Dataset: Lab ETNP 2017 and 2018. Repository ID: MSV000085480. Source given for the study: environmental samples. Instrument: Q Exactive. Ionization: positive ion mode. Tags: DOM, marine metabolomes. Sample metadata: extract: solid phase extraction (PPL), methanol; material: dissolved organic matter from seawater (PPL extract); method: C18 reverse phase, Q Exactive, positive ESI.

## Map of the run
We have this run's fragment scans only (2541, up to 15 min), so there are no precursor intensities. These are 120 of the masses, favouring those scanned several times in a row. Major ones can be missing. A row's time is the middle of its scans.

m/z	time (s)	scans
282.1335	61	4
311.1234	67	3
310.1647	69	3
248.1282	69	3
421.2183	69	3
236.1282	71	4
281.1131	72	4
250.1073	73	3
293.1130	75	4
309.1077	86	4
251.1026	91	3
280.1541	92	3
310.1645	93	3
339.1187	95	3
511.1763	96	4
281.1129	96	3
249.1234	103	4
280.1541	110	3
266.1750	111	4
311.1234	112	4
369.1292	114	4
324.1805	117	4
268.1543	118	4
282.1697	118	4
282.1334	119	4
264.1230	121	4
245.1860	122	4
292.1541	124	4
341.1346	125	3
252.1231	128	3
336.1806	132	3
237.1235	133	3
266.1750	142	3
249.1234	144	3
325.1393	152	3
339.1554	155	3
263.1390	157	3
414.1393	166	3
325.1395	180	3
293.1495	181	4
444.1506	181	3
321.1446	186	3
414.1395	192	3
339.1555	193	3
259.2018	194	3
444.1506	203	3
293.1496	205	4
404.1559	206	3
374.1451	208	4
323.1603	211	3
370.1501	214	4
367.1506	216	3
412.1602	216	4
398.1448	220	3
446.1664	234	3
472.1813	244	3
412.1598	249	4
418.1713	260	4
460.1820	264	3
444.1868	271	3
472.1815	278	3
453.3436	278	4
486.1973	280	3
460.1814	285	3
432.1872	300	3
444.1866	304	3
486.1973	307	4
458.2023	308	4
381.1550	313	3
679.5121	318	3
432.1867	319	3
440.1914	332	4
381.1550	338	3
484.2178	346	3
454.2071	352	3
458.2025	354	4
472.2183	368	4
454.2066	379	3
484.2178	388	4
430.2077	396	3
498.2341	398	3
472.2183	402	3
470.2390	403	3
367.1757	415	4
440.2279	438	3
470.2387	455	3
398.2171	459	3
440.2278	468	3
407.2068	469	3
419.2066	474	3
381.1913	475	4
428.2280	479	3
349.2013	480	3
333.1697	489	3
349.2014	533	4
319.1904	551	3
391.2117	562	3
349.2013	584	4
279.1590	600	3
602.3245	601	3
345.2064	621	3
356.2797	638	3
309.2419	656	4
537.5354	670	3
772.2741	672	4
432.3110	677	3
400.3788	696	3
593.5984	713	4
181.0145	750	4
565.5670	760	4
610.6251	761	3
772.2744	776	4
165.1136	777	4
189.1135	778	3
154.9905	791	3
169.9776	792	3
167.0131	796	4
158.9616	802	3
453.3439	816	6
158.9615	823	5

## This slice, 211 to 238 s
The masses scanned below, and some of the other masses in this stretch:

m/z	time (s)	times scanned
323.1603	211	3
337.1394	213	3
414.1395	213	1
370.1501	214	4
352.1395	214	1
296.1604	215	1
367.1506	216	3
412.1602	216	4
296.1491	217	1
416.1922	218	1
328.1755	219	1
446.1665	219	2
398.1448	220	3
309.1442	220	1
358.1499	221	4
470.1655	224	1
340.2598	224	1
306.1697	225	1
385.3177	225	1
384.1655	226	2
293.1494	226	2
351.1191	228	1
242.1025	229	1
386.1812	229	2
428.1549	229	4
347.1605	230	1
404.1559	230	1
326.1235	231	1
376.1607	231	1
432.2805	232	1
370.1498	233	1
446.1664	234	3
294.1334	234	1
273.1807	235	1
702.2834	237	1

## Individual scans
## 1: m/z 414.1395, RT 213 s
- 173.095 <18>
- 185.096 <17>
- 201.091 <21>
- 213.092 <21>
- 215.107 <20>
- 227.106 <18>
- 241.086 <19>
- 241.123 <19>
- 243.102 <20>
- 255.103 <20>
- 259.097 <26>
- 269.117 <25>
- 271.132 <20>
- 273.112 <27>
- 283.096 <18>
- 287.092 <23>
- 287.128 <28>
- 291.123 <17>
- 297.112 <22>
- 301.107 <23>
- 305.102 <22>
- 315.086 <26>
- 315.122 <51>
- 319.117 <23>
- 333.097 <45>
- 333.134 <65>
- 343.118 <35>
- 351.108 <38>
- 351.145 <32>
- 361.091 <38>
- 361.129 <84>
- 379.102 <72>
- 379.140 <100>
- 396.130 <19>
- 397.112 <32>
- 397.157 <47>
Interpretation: Likely formula C18H20O10 ([M+NH4]+, ion C18H24NO10+).
Annotated peaks:
397.112: C18H21O10+ (NH3 lost)
396.130: C18H22NO9+ (H2O lost)
379.102: C18H19O9+ (H2O + NH3 lost)
361.091: C18H17O8+ (2 H2O + NH3 lost)
351.108: C17H19O8+ (CH5NO2 lost)
333.097: C17H17O7+
319.117: C17H19O6+ (CH5NO4 lost)
315.086: C17H15O6+
305.102: C16H17O6+ (C2H7NO4 lost)
301.107: C17H17O5+
291.123: C16H19O5+ (C2H5NO5 lost)
287.128: C17H19O4+ (CH5NO6 lost)
287.092: C16H15O5+
283.096: C17H15O4+
273.112: C16H17O4+ (C2H7NO6 lost)
271.132: C17H19O3+ (CH5NO7 lost)
269.117: C17H17O3+
259.097: C15H15O4+ (C3H9NO6 lost)
243.102: C15H15O3+ (C3H9NO7 lost)
241.086: C15H13O3+
227.106: C15H15O2+ (C3H9NO8 lost)
215.107: C14H15O2+ (C4H9NO8 lost)
213.092: C14H13O2+
201.091: C13H13O2+
185.096: C13H13O+
173.095: C12H13O+

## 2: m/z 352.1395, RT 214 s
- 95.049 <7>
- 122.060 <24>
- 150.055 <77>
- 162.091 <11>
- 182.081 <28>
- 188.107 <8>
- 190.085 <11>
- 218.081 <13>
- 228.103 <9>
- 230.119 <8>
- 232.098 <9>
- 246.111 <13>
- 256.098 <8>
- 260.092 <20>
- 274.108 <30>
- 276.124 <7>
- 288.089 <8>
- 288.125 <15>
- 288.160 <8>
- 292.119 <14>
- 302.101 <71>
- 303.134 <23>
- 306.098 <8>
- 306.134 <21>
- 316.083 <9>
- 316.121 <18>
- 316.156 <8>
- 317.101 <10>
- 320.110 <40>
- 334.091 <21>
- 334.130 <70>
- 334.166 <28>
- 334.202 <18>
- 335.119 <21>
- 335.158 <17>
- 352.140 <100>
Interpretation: Likely formula C17H21NO7 ([M+H]+, ion C17H22NO7+).
Annotated peaks:
352.140: C17H22NO7+ (precursor)
334.130: C17H20NO6+ (H2O lost)
317.101: C17H17O6+ (H2O + NH3 lost)
306.134: C16H20NO5+ (CH2O2 lost)
306.098: C15H16NO6+ (C2H6O lost)
302.101: C16H16NO5+
292.119: C15H18NO5+ (C2H4O2 lost)
276.124: C15H18NO4+ (C2H4O3 lost)
274.108: C15H16NO4+ (C2H6O3 lost)
260.092: C14H14NO4+ (C3H8O3 lost)
218.081: C12H12NO3+ (C5H10O4 lost)
188.107: C12H14NO+ (C5H8O6 lost)
182.081: C9H12NO3+ (C8H10O4 lost)
162.091: C10H12NO+ (C7H10O6 lost)
150.055: C8H8NO2+
122.060: C7H8NO+
95.049: C6H7O+

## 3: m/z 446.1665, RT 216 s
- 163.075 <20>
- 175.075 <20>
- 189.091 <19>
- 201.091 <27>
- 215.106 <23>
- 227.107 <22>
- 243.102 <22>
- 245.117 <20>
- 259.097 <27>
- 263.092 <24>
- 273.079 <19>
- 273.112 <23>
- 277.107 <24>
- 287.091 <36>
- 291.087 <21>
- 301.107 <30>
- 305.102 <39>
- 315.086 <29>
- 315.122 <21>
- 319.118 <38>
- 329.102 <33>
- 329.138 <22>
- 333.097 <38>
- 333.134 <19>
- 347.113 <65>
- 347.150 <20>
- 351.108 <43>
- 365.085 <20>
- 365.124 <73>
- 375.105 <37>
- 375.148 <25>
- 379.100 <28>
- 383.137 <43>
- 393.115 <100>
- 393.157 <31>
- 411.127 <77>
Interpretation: Ion formula probably C19H28NO11+.
Annotated peaks:
411.127: C19H23O10+ (H2O + NH3 lost)
365.124: C18H21O8+
365.085: C17H17O9+
351.108: C17H19O8+
347.113: C18H19O7+
333.134: C18H21O6+
333.097: C17H17O7+
329.102: C18H17O6+
319.118: C17H19O6+
315.122: C18H19O5+
315.086: C17H15O6+
305.102: C16H17O6+
301.107: C17H17O5+
287.091: C16H15O5+
277.107: C15H17O5+ (C4H11NO6 lost)
273.112: C16H17O4+
263.092: C14H15O5+ (C5H13NO6 lost)
245.117: C15H17O3+
243.102: C15H15O3+
227.107: C15H15O2+
215.106: C14H15O2+
201.091: C13H13O2+
189.091: C12H13O2+
175.075: C11H11O2+
163.075: C10H11O2+

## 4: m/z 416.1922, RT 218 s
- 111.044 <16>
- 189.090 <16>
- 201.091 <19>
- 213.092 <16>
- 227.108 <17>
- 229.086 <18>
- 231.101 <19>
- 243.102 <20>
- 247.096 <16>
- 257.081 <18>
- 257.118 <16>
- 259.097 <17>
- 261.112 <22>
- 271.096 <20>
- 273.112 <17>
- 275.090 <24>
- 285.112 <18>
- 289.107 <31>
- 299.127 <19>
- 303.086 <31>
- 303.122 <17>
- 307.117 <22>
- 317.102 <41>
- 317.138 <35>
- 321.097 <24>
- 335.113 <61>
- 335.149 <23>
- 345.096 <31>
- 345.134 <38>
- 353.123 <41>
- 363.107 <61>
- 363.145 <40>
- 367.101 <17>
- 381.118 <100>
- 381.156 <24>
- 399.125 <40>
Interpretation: Likely formula C19H26O9 ([M+NH4]+, ion C19H30NO9+).
Annotated peaks:
363.145: C19H23O7+ (2 H2O + NH3 lost)
353.123: C17H21O8+
345.134: C19H21O6+
335.149: C18H23O6+
335.113: C17H19O7+
321.097: C16H17O7+
317.138: C18H21O5+
317.102: C17H17O6+
307.117: C16H19O6+
303.122: C17H19O5+
303.086: C16H15O6+
299.127: C18H19O4+
289.107: C16H17O5+
285.112: C17H17O4+
273.112: C16H17O4+
271.096: C16H15O4+
257.118: C16H17O3+
227.108: C15H15O2+
213.092: C14H13O2+
201.091: C13H13O2+
189.090: C12H13O2+
111.044: C6H7O2+

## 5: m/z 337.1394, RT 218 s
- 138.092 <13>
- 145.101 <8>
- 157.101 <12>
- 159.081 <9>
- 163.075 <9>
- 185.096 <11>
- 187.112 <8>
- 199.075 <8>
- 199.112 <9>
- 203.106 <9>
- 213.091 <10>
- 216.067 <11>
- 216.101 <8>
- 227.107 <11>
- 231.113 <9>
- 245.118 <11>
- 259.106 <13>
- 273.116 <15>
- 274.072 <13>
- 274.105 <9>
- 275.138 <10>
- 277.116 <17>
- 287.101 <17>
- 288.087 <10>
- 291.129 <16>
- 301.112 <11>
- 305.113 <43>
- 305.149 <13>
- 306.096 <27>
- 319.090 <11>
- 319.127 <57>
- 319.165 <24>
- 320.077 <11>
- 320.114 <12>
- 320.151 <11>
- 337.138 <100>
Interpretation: Ion formula probably C16H21N2O6+. This scan alone may not settle the call.
Annotated peaks:
337.138: C16H21N2O6+ (precursor)
320.114: C16H18NO6+ (NH3 lost)
306.096: C15H16NO6+ (CH5N lost)
305.113: C15H17N2O5+ (CH4O lost)
288.087: C15H14NO5+
275.138: C15H19N2O3+ (CH2O3 lost)
274.072: C14H12NO5+
259.106: C11H17NO6+•
231.113: C13H15N2O2+ (C3H6O4 lost)
227.107: C15H15O2+ (CH6N2O4 lost)
216.101: C13H14NO2+ (C3H7NO4 lost)
213.091: C14H13O2+ (C2H8N2O4 lost)
199.112: C14H15O+ (C2H6N2O5 lost)
199.075: C13H11O2+ (C3H10N2O4 lost)
187.112: C13H15O+ (C3H6N2O5 lost)
185.096: C13H13O+ (C3H8N2O5 lost)
163.075: C10H11O2+ (C6H10N2O4 lost)
159.081: C11H11O+ (C5H10N2O5 lost)
157.101: C12H13+ (C4H8N2O6 lost)
145.101: C11H13+ (C5H8N2O6 lost)
138.092: C8H12NO+ (C8H9NO5 lost)

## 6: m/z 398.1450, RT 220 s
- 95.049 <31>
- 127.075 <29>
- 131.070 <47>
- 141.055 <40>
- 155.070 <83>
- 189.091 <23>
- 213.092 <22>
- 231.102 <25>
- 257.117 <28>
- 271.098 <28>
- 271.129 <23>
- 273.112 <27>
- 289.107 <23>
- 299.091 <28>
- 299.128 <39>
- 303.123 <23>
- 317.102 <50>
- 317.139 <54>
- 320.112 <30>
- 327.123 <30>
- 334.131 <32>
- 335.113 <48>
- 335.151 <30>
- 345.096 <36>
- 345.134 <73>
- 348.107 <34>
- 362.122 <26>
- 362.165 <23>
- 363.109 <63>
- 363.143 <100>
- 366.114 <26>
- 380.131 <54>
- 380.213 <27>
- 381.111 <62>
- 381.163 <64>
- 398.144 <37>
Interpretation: Ion formula probably C18H24NO9+.
Annotated peaks:
398.144: C18H24NO9+ (precursor)
363.109: C18H19O8+ (H2O + NH3 lost)
362.122: C18H20NO7+ (2 H2O lost)
348.107: C17H18NO7+
345.096: C18H17O7+ (2 H2O + NH3 lost)
335.113: C17H19O7+ (CH5NO2 lost)
320.112: C16H18NO6+ (C2H6O3 lost)
317.102: C17H17O6+
303.123: C17H19O5+ (CH5NO4 lost)
299.091: C17H15O5+
289.107: C16H17O5+ (C2H7NO4 lost)
273.112: C16H17O4+ (C2H7NO5 lost)
257.117: C16H17O3+ (C2H7NO6 lost)
231.102: C14H15O3+ (C4H9NO6 lost)
213.092: C14H13O2+ (C4H11NO7 lost)
189.091: C12H13O2+
155.070: C8H11O3+
141.055: C7H9O3+
131.070: C6H11O3+
127.075: C7H11O2+
95.049: C6H7O+

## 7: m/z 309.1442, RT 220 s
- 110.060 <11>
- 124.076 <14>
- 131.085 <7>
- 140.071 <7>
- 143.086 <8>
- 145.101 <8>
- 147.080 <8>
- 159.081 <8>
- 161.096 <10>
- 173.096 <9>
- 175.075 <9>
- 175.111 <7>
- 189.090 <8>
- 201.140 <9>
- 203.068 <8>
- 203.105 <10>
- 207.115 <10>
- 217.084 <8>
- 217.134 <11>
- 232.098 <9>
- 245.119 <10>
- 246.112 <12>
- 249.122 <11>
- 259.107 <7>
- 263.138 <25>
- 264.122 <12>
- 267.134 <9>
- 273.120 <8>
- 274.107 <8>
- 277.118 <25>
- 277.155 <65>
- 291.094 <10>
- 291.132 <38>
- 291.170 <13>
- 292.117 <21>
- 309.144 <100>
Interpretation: The ion is C15H21N2O5+. This scan alone may not settle the call.
Annotated peaks:
309.144: C15H21N2O5+ (precursor)
292.117: C15H18NO5+ (NH3 lost)
277.118: C14H17N2O4+ (CH4O lost)
274.107: C15H16NO4+ (H2O + NH3 lost)
267.134: C13H19N2O4+ (C2H2O lost)
264.122: C14H18NO4+ (CH3NO lost)
259.107: C14H15N2O3+
249.122: C13H17N2O3+ (C2H4O2 lost)
246.112: C14H16NO3+ (CH5NO2 lost)
232.098: C13H14NO3+ (C2H7NO2 lost)
217.134: C13H17N2O+ (C2H4O4 lost)
175.111: C12H15O+ (C3H6N2O4 lost)
175.075: C11H11O2+ (C4H10N2O3 lost)
173.096: C12H13O+ (C3H8N2O4 lost)
161.096: C11H13O+ (C4H8N2O4 lost)
159.081: C11H11O+ (C4H10N2O4 lost)
147.080: C10H11O+ (C5H10N2O4 lost)
145.101: C11H13+ (C4H8N2O5 lost)
143.086: C11H11+ (C4H10N2O5 lost)
140.071: C7H10NO2+ (C8H11NO3 lost)
131.085: C10H11+ (C5H10N2O5 lost)
124.076: C7H10NO+ (C8H11NO4 lost)
110.060: C6H8NO+ (C9H13NO4 lost)

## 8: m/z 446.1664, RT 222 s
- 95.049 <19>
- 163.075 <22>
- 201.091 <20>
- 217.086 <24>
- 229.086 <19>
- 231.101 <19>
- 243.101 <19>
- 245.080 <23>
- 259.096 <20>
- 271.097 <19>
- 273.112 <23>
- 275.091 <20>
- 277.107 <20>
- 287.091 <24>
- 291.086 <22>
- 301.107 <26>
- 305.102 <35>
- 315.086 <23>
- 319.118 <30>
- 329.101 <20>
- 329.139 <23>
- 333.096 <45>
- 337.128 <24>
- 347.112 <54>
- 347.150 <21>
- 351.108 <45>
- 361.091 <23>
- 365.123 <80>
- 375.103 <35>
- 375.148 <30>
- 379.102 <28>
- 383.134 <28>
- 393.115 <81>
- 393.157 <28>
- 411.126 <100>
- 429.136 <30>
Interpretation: Ion formula probably C19H28NO11+.
Annotated peaks:
383.134: C18H23O9+ (CH5NO2 lost)
379.102: C18H19O9+
365.123: C18H21O8+
361.091: C18H17O8+
351.108: C17H19O8+
347.112: C18H19O7+
337.128: C17H21O7+ (C2H7NO4 lost)
333.096: C17H17O7+
329.101: C18H17O6+
319.118: C17H19O6+
315.086: C17H15O6+
305.102: C16H17O6+
301.107: C17H17O5+
287.091: C16H15O5+
277.107: C15H17O5+ (C4H11NO6 lost)
273.112: C16H17O4+
271.097: C16H15O4+
245.080: C14H13O4+
243.101: C15H15O3+
231.101: C14H15O3+
229.086: C14H13O3+
217.086: C13H13O3+
201.091: C13H13O2+
163.075: C10H11O2+
95.049: C6H7O+

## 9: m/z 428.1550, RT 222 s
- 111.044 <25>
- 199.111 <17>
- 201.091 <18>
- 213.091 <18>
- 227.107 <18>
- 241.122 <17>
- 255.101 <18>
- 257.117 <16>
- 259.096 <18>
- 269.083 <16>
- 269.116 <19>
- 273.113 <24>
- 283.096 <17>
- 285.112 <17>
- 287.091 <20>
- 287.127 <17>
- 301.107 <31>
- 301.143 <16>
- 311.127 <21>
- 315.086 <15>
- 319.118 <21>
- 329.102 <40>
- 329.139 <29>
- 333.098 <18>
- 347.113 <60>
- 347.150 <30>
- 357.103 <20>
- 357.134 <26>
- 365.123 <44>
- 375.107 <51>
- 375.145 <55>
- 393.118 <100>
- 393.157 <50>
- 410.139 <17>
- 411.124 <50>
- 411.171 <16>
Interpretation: Likely formula C19H22O10 ([M+NH4]+, ion C19H26NO10+).
Annotated peaks:
393.118: C19H21O9+ (H2O + NH3 lost)
375.107: C19H19O8+ (2 H2O + NH3 lost)
365.123: C18H21O8+ (CH5NO2 lost)
347.113: C18H19O7+
333.098: C17H17O7+
329.102: C18H17O6+
319.118: C17H19O6+ (C2H7NO4 lost)
315.086: C17H15O6+
301.143: C18H21O4+ (CH5NO6 lost)
301.107: C17H17O5+
287.127: C17H19O4+ (C2H7NO6 lost)
287.091: C16H15O5+
285.112: C17H17O4+
283.096: C17H15O4+
273.113: C16H17O4+ (C3H9NO6 lost)
259.096: C15H15O4+ (C4H11NO6 lost)
257.117: C16H17O3+ (C3H9NO7 lost)
255.101: C16H15O3+
241.122: C16H17O2+ (C3H9NO8 lost)
227.107: C15H15O2+
213.091: C14H13O2+
201.091: C13H13O2+
199.111: C14H15O+
111.044: C6H7O2+

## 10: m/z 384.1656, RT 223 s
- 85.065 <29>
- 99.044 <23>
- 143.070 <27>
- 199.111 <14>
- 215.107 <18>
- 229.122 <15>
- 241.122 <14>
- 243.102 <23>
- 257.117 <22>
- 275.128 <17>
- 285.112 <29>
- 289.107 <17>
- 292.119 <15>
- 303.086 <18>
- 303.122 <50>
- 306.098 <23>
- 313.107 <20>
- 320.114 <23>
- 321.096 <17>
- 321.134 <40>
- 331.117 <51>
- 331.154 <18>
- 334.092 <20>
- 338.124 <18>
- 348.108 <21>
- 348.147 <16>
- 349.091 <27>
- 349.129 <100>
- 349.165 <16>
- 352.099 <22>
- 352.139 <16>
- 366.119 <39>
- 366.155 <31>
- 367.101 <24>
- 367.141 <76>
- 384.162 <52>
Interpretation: Neutral losses: H2O to 366.155, CH4O to 352.139, H2O + NH3 to 349.129, C2H6O to 338.124. Small ions: 143.070 C7H11O3+, 99.044 C5H7O2+, 85.065 C5H9O+.

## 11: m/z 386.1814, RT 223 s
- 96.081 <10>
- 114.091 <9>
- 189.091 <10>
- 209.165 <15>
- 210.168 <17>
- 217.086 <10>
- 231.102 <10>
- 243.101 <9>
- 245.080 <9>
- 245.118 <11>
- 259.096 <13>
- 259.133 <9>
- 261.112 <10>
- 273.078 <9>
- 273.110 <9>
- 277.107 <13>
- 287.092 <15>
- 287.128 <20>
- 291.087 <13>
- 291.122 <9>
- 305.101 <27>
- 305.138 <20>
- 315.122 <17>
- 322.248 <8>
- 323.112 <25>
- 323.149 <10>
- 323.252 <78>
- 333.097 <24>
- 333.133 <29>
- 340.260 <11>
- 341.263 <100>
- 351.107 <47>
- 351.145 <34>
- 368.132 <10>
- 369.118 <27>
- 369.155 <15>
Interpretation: Likely formula C18H24O8 ([M+NH4]+, ion C18H28NO8+). Some main peaks are unassigned, so the spectrum may be mixed.

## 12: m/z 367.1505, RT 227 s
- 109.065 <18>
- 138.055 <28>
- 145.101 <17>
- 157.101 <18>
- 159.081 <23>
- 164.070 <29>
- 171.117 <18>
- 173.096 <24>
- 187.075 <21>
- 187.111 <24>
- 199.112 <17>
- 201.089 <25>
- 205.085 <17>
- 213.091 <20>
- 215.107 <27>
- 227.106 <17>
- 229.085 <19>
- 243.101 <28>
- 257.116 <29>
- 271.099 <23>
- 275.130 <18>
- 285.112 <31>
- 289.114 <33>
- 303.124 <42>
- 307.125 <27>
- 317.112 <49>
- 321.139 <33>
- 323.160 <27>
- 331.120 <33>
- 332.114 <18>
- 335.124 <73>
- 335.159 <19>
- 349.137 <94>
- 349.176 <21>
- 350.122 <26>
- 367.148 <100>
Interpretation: Neutral losses: CH4O to 335.124, H2O + NH3 to 332.114, CO2 to 323.160, C8H13NO5 to 164.070. Small ions: 171.117 C13H15+, 157.101 C12H13+, 145.101 C11H13+, 138.055 C7H8NO2+, 109.065 C7H9O+.

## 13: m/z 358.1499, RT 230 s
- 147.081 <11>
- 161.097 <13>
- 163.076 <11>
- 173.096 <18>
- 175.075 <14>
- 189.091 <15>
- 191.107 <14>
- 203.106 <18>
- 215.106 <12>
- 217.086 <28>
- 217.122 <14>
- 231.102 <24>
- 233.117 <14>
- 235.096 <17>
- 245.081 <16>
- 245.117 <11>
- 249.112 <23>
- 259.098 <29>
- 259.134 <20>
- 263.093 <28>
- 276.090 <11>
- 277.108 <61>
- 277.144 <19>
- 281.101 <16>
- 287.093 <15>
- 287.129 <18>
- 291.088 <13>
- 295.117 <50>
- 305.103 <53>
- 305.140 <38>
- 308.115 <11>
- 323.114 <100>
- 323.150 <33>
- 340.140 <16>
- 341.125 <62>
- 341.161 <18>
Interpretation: Likely formula C16H20O8 ([M+NH4]+, ion C16H24NO8+).

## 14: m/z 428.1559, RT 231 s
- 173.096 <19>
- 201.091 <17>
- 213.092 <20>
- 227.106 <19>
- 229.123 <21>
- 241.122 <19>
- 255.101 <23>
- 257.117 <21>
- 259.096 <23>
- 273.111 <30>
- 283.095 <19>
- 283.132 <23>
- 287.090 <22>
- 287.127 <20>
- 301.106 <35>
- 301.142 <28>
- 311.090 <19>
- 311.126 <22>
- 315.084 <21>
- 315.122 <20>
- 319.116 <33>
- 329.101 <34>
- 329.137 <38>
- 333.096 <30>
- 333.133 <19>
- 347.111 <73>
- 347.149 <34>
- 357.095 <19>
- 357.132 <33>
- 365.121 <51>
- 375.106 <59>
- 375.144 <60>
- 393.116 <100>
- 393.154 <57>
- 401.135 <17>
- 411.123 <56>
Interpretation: Likely formula C19H22O10 ([M+NH4]+, ion C19H26NO10+).

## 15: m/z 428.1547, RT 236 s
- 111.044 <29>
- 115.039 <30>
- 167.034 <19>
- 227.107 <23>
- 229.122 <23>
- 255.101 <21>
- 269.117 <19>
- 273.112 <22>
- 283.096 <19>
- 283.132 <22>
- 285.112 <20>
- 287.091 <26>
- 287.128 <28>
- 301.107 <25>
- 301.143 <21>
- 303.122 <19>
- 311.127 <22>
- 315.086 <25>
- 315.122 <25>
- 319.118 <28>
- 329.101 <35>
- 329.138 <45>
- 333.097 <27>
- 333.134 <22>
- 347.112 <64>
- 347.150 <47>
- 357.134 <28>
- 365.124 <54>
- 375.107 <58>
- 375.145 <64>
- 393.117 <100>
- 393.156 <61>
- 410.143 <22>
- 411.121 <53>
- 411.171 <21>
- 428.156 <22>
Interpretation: Likely formula C19H22O10 ([M+NH4]+, ion C19H26NO10+).
Annotated peaks:
428.156: C19H26NO10+ (precursor)
393.117: C19H21O9+ (H2O + NH3 lost)
375.107: C19H19O8+ (2 H2O + NH3 lost)
365.124: C18H21O8+ (CH5NO2 lost)
347.112: C18H19O7+
333.134: C18H21O6+ (CH5NO4 lost)
333.097: C17H17O7+
329.101: C18H17O6+
319.118: C17H19O6+ (C2H7NO4 lost)
315.122: C18H19O5+
315.086: C17H15O6+
303.122: C17H19O5+ (C2H7NO5 lost)
301.143: C18H21O4+ (CH5NO6 lost)
301.107: C17H17O5+
287.128: C17H19O4+ (C2H7NO6 lost)
287.091: C16H15O5+
285.112: C17H17O4+
283.132: C18H19O3+
283.096: C17H15O4+
273.112: C16H17O4+ (C3H9NO6 lost)
269.117: C17H17O3+
255.101: C16H15O3+
229.122: C15H17O2+ (C4H9NO8 lost)
227.107: C15H15O2+
167.034: C8H7O4+
115.039: C5H7O3+
111.044: C6H7O2+

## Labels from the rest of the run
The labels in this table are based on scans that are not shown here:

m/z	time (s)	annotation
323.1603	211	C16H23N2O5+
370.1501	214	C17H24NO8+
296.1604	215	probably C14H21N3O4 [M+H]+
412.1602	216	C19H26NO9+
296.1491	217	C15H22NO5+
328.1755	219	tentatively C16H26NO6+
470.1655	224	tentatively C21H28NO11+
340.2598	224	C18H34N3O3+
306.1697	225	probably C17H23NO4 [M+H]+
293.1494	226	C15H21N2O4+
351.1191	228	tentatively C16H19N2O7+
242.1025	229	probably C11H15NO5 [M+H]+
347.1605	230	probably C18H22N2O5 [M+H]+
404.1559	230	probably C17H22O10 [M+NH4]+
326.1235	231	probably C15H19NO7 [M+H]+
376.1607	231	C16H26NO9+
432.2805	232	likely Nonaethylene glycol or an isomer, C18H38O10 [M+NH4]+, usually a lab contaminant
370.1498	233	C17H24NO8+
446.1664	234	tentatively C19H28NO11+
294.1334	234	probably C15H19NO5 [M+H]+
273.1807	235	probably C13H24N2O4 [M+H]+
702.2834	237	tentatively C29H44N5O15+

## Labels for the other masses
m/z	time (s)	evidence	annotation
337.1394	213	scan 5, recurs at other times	tentatively C16H21N2O6+ (perhaps background, or a peak's tail)
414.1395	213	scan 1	probably C18H20O10 [M+NH4]+
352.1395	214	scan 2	probably C17H21NO7 [M+H]+
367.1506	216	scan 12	unlabelled
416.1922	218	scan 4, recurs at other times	probably C19H26O9 [M+NH4]+ (perhaps background, or a peak's tail)
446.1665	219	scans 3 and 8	tentatively C19H28NO11+
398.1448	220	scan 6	tentatively C18H24NO9+
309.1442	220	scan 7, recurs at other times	probably C15H21N2O5+ (perhaps background, or a peak's tail)
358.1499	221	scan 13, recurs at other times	probably C16H20O8 [M+NH4]+ (perhaps background, or a peak's tail)
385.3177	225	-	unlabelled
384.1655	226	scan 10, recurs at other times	unlabelled (perhaps background, or a peak's tail)
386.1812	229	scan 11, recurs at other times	probably C18H24O8 [M+NH4]+ (the spectrum may be mixed) (perhaps background, or a peak's tail)
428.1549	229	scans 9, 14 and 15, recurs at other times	probably C19H22O10 [M+NH4]+ (perhaps background, or a peak's tail)